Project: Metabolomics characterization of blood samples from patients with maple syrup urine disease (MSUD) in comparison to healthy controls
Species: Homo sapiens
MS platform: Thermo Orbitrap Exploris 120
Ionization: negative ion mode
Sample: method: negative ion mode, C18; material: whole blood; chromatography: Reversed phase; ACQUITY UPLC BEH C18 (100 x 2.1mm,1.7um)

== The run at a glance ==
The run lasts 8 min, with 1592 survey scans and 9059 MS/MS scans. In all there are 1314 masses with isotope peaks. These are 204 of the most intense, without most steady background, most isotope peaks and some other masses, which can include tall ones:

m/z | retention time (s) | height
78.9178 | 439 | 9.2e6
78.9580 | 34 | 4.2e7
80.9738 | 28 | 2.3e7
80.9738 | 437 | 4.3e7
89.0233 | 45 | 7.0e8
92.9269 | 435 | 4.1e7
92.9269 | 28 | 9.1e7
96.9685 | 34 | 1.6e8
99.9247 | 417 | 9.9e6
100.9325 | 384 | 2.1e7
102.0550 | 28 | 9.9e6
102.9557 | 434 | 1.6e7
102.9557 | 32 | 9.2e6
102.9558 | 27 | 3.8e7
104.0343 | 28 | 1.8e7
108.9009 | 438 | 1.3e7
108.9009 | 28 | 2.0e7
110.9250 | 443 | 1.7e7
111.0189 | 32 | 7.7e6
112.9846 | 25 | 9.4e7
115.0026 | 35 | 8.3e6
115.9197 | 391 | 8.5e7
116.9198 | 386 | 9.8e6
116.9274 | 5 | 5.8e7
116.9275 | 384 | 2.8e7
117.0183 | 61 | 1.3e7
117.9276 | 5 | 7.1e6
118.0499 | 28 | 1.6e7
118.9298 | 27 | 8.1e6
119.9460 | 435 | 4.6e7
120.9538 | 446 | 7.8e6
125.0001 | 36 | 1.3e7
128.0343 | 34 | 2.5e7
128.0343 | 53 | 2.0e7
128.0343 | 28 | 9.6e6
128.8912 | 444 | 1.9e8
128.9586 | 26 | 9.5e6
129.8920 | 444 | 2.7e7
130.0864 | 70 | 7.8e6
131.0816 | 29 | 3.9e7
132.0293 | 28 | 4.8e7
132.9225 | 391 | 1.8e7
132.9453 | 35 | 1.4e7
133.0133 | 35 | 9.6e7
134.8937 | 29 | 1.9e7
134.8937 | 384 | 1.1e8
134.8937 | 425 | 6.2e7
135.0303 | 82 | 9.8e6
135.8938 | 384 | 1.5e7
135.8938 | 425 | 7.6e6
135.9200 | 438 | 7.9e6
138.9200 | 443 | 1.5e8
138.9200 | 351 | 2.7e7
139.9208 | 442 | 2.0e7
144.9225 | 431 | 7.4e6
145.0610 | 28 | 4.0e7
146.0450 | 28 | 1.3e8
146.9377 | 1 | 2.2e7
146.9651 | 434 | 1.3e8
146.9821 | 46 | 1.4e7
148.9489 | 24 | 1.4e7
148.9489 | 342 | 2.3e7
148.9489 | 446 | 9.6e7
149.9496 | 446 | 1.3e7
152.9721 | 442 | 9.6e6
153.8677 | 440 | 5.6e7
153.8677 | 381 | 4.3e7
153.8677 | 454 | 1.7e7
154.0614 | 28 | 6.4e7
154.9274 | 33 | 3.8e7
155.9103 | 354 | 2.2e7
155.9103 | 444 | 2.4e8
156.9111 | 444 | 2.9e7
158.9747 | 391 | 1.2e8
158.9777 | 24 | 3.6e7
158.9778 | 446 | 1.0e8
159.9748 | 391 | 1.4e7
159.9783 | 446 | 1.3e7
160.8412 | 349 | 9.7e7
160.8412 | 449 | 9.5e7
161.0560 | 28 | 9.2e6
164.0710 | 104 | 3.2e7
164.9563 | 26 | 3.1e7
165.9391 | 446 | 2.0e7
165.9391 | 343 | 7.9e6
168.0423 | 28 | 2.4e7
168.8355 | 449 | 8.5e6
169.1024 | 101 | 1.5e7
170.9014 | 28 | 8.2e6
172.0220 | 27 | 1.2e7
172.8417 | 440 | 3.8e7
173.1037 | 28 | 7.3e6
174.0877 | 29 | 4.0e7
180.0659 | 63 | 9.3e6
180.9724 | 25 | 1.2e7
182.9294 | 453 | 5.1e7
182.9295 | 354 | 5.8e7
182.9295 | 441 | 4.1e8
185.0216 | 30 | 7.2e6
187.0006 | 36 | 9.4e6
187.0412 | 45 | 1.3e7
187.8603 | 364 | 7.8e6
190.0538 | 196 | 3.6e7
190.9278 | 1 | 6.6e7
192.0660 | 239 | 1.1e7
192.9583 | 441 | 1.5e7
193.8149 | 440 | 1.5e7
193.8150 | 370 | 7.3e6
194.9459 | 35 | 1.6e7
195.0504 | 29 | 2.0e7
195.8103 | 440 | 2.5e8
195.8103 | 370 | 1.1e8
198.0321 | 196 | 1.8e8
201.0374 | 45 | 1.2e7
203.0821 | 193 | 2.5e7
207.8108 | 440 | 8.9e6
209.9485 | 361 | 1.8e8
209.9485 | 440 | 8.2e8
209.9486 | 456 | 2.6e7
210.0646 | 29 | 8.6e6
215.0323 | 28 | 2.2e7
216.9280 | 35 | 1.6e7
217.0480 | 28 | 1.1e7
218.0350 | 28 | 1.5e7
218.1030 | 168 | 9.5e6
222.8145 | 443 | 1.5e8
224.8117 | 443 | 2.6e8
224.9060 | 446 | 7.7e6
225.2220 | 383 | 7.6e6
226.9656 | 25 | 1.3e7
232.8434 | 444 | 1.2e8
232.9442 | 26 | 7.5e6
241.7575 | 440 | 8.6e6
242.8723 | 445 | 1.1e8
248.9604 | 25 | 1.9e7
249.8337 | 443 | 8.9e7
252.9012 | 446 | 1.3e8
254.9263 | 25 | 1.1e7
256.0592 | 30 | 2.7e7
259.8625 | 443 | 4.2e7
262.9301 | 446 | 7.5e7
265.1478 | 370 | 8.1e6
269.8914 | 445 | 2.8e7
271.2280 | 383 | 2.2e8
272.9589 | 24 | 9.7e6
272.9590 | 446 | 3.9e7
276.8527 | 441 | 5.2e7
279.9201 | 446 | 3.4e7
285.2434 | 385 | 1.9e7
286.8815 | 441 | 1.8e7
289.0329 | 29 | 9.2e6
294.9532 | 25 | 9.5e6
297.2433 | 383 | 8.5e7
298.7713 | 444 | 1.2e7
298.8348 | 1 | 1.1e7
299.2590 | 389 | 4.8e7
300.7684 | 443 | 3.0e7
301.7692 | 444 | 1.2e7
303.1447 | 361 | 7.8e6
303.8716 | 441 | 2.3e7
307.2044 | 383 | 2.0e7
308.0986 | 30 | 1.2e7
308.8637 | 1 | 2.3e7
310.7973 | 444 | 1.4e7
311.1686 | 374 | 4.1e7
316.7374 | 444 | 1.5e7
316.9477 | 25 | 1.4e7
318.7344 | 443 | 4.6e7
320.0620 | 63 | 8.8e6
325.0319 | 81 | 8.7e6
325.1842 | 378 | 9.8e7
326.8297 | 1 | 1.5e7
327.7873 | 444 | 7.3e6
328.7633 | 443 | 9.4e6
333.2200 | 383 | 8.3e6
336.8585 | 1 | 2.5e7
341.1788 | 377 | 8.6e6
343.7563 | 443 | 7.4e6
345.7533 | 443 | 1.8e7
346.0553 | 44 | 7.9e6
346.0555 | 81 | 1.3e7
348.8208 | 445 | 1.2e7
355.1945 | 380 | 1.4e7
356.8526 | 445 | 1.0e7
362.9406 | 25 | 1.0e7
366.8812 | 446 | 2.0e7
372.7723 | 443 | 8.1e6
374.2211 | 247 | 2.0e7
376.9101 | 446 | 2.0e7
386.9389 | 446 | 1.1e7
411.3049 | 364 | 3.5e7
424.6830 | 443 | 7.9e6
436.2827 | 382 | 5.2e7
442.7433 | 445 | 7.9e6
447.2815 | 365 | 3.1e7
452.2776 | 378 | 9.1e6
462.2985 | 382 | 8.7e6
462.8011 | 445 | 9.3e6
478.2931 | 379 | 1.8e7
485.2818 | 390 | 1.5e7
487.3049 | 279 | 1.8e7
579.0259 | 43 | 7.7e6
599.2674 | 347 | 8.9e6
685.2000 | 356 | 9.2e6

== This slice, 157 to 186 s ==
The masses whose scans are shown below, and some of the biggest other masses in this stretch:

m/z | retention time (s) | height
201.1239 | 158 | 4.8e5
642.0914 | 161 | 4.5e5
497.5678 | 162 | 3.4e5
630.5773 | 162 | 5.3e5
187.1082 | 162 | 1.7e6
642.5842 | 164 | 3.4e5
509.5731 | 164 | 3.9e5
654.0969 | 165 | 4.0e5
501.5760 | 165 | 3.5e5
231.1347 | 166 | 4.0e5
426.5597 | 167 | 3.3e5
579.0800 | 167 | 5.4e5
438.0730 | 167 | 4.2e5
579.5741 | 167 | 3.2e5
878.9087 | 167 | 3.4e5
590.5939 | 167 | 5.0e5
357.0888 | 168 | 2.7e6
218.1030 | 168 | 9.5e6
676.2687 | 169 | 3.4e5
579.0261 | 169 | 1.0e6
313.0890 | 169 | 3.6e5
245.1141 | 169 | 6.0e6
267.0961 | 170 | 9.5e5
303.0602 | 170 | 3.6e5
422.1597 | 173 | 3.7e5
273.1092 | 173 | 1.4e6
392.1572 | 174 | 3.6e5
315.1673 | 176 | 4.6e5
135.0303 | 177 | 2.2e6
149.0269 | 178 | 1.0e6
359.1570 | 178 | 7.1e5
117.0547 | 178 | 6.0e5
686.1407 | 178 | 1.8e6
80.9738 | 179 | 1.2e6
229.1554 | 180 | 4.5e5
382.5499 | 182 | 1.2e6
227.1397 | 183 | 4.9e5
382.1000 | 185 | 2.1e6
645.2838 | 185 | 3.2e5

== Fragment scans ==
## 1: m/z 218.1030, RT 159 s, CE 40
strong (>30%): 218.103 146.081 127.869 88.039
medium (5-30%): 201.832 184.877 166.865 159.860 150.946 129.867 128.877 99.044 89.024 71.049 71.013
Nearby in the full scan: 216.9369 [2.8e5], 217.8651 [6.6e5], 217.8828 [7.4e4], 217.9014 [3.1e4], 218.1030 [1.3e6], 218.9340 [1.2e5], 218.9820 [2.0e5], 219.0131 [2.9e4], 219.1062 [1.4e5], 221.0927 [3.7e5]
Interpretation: Best structure, with high confidence: pantothenic acid, CC(C)(CO)C(O)C(=O)NCCC(=O)O (C9H17NO5, [M-H]-). Confidence 0.94. Class: Organooxygen compounds.
Structure candidates for C9H17NO5 [M-H]-, most likely first: pantothenic acid, CC(C)(CO)C(O)C(=O)NCCC(=O)O: 0.94; something else: 0.06
Fragment ions: 71.013 C3H3O2-; 71.049 C4H7O- (piece *C(C)(C)CO); 88.039 C3H6NO2-; 89.024 C3H5O3-; 99.044 C5H7O2-; 146.081 C6H12NO3- (piece *NC(=O)C(O)C(C)(C)CO); 218.103 C9H16NO5- precursor

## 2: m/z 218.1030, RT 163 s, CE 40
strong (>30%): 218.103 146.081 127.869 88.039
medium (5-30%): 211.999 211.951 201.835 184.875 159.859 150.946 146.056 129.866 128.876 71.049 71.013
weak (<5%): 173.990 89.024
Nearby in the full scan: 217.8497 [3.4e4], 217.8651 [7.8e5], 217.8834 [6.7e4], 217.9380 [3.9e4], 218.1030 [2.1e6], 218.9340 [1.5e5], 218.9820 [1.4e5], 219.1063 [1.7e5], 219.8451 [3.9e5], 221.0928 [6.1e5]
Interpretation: Best structure, with high confidence: pantothenic acid, CC(C)(CO)C(O)C(=O)NCCC(=O)O (C9H17NO5, [M-H]-). Confidence 0.94. Class: Organooxygen compounds.
Structure candidates for C9H17NO5 [M-H]-, most likely first: pantothenic acid, CC(C)(CO)C(O)C(=O)NCCC(=O)O: 0.94; something else: 0.06
Fragment ions: 71.013 C3H3O2-; 71.049 C4H7O- (piece *C(C)(C)CO); 88.039 C3H6NO2-; 89.024 C3H5O3-; 146.081 C6H12NO3- (piece *NC(=O)C(O)C(C)(C)CO); 218.103 C9H16NO5- precursor

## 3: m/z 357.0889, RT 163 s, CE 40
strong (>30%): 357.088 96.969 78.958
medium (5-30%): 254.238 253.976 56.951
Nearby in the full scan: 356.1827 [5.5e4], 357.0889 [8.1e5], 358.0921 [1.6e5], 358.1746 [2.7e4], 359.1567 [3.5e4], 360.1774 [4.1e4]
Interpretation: Likely formula C11H23N2O7PS ([M-H]-, ion C11H22N2O7PS-). Confidence 0.91.
Structure candidates for C11H23N2O7PS [M-H]-, most likely first: Phosphopantetheine, CC(C)(COP(=O)(O)O)C(O)C(=O)NCCC(=O)NCCS: 0.50; CC(C)(CO)C(OP(=O)(O)O)C(=O)NCCC(=O)NCCS: 0.08; something else: 0.42
Fragment ions: 78.958 O3P-; 96.969 H2O4P-; 357.088 C11H22N2O7PS- precursor

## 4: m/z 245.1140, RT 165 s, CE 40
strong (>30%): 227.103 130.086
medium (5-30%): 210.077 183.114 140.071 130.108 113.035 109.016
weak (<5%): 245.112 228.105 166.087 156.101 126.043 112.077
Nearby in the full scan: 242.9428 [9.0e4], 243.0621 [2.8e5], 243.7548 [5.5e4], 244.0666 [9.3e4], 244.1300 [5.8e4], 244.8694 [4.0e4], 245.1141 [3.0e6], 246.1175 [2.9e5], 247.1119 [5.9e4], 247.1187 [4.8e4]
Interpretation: Likely formula C10H18N2O5 ([M-H]-, ion C10H17N2O5-). Confidence 1.00. Class: Carboxylic acids and derivatives.
Structure candidates for C10H18N2O5 [M-H]-, most likely first: aspartylleucine, CC(C)CC(NC(=O)C(N)CC(=O)O)C(=O)O: 0.16; Asp-Ile, CCC(C)C(NC(=O)C(N)CC(=O)O)C(=O)O: 0.14; something else: 0.70
Fragment ions: 112.077 C6H10NO-; 113.035 C4H5N2O2-; 130.086 C6H12NO2-; 140.071 C7H10NO2-; 166.087 C9H12NO2- (CH5NO3 lost); 245.112 C10H17N2O5- precursor

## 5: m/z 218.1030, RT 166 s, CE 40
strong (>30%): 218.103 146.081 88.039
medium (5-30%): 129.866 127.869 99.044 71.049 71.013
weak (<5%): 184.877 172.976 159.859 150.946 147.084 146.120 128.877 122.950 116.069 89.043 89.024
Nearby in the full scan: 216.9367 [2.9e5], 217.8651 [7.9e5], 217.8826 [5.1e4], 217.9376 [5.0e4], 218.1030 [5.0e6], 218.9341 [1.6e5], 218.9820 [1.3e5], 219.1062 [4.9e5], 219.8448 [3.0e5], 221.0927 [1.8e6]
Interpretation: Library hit: pantothenic acid; C9H17NO5; [M-H]-; C(CC(=O)O)NC(=O)C(O)C(C)(C)CO. No standard was run, so an isomer is possible. Compound class: Organooxygen compounds.
Fragment ions: 71.013 C3H3O2-; 71.049 C4H7O- (piece *C(C)(C)CO); 88.039 C3H6NO2-; 99.044 C5H7O2-; 146.081 C6H12NO3- (piece *NC(=O)C(O)C(C)(C)CO); 218.103 C9H16NO5- precursor

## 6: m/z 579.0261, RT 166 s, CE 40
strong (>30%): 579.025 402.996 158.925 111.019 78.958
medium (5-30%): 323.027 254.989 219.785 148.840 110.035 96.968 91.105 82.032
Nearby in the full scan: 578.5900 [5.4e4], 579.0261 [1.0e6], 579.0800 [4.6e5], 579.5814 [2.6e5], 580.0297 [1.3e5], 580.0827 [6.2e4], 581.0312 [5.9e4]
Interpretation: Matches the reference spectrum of Uridine 5'-diphosphoglucuronic acid. Formula C15H22N2O18P2, ion [M-H]-, structure O=C(O)C1OC(OP(=O)(O)OP(=O)(O)OCC2OC(n3ccc(=O)[nH]c3=O)C(O)C2O)C(O)C(O)C1O. Stereochemistry is not determined. Compound class: Nucleosides, nucleotides, and analogues / Pyrimidine nucleotides.
Fragment ions: 78.958 O3P-; 96.968 H2O4P-; 111.019 C4H3N2O2-; 579.025 C15H21N2O18P2- precursor

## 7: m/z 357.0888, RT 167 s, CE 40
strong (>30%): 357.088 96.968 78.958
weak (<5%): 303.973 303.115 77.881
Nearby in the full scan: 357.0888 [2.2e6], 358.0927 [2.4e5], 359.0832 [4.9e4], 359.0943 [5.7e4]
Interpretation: Likely Phosphopantetheine, CC(C)(COP(=O)(O)O)C(O)C(=O)NCCC(=O)NCCS (C11H23N2O7PS, [M-H]-). Confidence 0.79.
Structure candidates for C11H23N2O7PS [M-H]-, most likely first: Phosphopantetheine, CC(C)(COP(=O)(O)O)C(O)C(=O)NCCC(=O)NCCS: 0.79; something else: 0.21
Fragment ions: 78.958 O3P- metaphosphate; 96.968 H2O4P- dihydrogen phosphate; 357.088 C11H22N2O7PS- precursor

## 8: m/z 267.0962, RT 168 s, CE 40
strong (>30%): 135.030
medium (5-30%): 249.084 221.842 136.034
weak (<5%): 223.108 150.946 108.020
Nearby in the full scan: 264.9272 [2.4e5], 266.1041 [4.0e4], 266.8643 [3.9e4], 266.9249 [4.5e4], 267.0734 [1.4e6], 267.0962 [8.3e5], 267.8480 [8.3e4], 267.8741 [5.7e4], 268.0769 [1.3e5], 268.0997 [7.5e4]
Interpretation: Elutes with scan 4, and together they fit one molecule, C10H18N2O5, as [M-H]- there and [M+Na-2H]- here. That would make the ion C10H16N2NaO5-.

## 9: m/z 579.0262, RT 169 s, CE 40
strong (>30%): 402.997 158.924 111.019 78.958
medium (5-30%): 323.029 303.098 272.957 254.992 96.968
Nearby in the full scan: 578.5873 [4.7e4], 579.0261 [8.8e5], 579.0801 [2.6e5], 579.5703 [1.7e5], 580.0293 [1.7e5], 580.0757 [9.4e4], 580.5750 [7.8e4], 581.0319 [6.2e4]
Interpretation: Uridine 5'-diphosphoglucuronic acid, C15H22N2O18P2, [M-H]-, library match (level 2). SMILES O=C(O)C1OC(OP(=O)(O)OP(=O)(O)OCC2OC(n3ccc(=O)[nH]c3=O)C(O)C2O)C(O)C(O)C1O Stereochemistry is not determined. Class: Pyrimidine nucleotides.
Fragment ions: 78.958 O3P-; 96.968 H2O4P-; 111.019 C4H3N2O2-; 323.029 C14H12O7P-

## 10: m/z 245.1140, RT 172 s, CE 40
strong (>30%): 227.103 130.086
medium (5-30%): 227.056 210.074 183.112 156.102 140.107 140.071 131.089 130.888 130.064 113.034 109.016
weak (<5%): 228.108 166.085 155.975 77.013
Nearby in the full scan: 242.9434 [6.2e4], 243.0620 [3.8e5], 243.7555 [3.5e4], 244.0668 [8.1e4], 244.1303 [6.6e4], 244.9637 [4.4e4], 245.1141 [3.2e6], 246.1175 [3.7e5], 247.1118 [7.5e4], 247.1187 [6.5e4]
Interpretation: Likely formula C10H18N2O5 ([M-H]-, ion C10H17N2O5-). Confidence 0.99. Class: Carboxylic acids and derivatives.
Structure candidates for C10H18N2O5 [M-H]-, most likely first: aspartylleucine, CC(C)CC(NC(=O)C(N)CC(=O)O)C(=O)O: 0.16; Asp-Ile, CCC(C)C(NC(=O)C(N)CC(=O)O)C(=O)O: 0.14; something else: 0.70
Fragment ions: 113.034 C4H5N2O2-; 130.064 C9H8N-; 130.086 C6H12NO2-; 140.071 C7H10NO2-; 140.107 C8H14NO-; 156.102 C8H14NO2- (C2H3NO3 lost); 166.085 C9H12NO2- (CH5NO3 lost); 227.103 C10H15N2O4- (H2O lost)

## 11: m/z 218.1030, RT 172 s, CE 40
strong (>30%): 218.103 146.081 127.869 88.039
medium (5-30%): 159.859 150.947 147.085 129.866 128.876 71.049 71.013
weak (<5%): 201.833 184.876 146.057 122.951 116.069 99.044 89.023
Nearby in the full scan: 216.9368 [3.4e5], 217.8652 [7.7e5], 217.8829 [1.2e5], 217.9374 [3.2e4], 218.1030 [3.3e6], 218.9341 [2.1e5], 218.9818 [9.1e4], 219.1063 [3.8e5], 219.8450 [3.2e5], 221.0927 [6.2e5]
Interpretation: Best structure, with high confidence: pantothenic acid, CC(C)(CO)C(O)C(=O)NCCC(=O)O (C9H17NO5, [M-H]-). Confidence 0.95. Class: Organooxygen compounds.
Structure candidates for C9H17NO5 [M-H]-, most likely first: pantothenic acid, CC(C)(CO)C(O)C(=O)NCCC(=O)O: 0.95; something else: 0.05
Fragment ions: 71.013 C3H3O2-; 71.049 C4H7O- (piece *C(C)(C)CO); 88.039 C3H6NO2-; 146.081 C6H12NO3- (piece *NC(=O)C(O)C(C)(C)CO); 218.103 C9H16NO5- precursor

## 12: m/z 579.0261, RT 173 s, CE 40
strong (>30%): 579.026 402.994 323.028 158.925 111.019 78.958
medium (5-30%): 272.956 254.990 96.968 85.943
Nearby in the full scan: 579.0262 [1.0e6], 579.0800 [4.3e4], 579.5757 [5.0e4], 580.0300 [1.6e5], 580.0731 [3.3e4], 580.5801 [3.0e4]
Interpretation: [M-H]-, C15H22N2O18P2, C1(O)C(C(=O)O)OC(OP(=O)(O)OP(=O)(O)OCC2OC(n3ccc(=O)[nH]c3=O)C(O)C2O)C(O)C1O, Uridine 5'-diphosphoglucuronic acid [level 2] Stereochemistry is not determined. Class: Nucleosides, nucleotides, and analogues > Pyrimidine nucleotides.
Fragment ions: 78.958 O3P-; 111.019 C4H3N2O2-; 254.990 C6H8O9P-; 323.028 C7H17O10P2-; 579.026 C15H21N2O18P2- precursor

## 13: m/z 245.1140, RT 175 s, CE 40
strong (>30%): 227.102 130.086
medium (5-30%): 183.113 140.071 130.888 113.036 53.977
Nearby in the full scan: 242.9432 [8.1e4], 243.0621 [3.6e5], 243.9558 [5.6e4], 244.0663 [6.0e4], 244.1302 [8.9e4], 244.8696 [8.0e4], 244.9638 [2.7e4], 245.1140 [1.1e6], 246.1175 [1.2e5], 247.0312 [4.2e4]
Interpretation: Likely formula C10H18N2O5 ([M-H]-, ion C10H17N2O5-). Confidence 0.97. Class: Carboxylic acids and derivatives.
Structure candidates for C10H18N2O5 [M-H]-, most likely first: aspartylleucine, CC(C)CC(NC(=O)C(N)CC(=O)O)C(=O)O: 0.16; Asp-Ile, CCC(C)C(NC(=O)C(N)CC(=O)O)C(=O)O: 0.14; something else: 0.70
Fragment ions: 113.036 C4H5N2O2-; 130.086 C6H12NO2-; 140.071 C7H10NO2-; 183.113 C9H15N2O2- (CH2O3 lost); 227.102 C10H15N2O4- (H2O lost)

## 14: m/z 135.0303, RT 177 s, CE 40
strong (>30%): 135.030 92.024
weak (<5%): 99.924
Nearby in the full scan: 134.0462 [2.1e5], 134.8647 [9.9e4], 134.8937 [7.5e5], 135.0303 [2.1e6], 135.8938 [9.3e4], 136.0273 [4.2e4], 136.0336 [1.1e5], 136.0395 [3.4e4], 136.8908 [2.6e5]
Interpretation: The ion is C5H3N4O-. Confidence 0.92.
Fragment ions: 92.024 C4H2N3- (HNCO lost); 135.030 C5H3N4O- precursor

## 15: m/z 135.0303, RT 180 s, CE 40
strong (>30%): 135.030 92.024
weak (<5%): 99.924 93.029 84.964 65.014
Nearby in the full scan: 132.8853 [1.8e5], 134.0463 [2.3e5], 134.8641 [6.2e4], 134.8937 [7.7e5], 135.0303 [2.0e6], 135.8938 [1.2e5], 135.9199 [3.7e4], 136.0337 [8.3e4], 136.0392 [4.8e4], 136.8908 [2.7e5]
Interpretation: The ion is C5H3N4O-. Confidence 1.00. Class: Imidazopyrimidines.
Fragment ions: 65.014 C3HN2- (C2H2N2O lost); 92.024 C4H2N3- (HNCO lost); 135.030 C5H3N4O- precursor

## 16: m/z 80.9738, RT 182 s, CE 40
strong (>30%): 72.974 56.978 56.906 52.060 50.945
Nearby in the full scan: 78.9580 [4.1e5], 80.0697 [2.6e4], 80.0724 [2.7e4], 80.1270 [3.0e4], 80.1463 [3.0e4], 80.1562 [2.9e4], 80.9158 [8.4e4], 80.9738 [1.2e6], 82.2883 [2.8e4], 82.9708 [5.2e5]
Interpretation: Likely inorganic or metal-containing ion. Confidence 0.65.

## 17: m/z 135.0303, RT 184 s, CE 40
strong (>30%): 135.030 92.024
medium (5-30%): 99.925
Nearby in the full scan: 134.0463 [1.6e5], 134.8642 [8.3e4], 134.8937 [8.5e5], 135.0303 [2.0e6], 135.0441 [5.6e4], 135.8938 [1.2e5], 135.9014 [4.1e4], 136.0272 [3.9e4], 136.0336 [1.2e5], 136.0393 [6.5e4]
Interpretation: The ion is C5H3N4O-. Confidence 0.92.
Fragment ions: 92.024 C4H2N3- (HNCO lost); 135.030 C5H3N4O- precursor

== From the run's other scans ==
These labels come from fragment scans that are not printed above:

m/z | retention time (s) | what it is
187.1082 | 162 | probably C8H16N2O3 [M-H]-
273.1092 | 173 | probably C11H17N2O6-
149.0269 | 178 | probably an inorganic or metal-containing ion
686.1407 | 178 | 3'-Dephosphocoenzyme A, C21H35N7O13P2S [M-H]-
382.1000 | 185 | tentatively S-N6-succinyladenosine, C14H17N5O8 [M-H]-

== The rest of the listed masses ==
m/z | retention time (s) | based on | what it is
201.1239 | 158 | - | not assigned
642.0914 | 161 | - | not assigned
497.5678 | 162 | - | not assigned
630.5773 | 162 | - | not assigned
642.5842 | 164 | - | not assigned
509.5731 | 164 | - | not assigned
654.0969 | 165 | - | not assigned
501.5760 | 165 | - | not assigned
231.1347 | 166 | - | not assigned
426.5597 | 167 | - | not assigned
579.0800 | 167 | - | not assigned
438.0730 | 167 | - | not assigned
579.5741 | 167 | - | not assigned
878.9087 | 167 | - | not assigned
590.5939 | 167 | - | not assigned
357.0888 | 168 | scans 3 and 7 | likely Phosphopantetheine, C11H23N2O7PS [M-H]-
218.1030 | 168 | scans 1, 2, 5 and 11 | pantothenic acid, C9H17NO5 [M-H]-
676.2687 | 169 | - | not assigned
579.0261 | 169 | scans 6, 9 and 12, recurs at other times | putatively Uridine 5'-diphosphoglucuronic acid or an isomer, C15H22N2O18P2 [M-H]- (perhaps background, or a peak's tail)
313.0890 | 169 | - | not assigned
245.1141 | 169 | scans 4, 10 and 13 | probably C10H18N2O5 [M-H]-
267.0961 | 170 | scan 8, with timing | probably [M+Na-2H]- of the molecule that gives 245.1141 (C10H18N2O5)
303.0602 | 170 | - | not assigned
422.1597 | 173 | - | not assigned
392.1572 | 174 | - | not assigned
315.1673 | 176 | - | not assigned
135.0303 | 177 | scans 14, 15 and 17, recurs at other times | C5H3N4O- (perhaps background, or a peak's tail)
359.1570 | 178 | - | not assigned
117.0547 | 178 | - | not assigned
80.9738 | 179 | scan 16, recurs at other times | probably an inorganic or metal-containing ion (perhaps background, or a peak's tail)
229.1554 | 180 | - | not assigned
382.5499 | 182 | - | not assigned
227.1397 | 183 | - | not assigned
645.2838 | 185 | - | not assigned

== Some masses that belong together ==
- At 169 s, 2 masses probably come from one molecule, C10H18N2O5: 245.1141 [M-H]- and 267.0961 [M+Na-2H]-.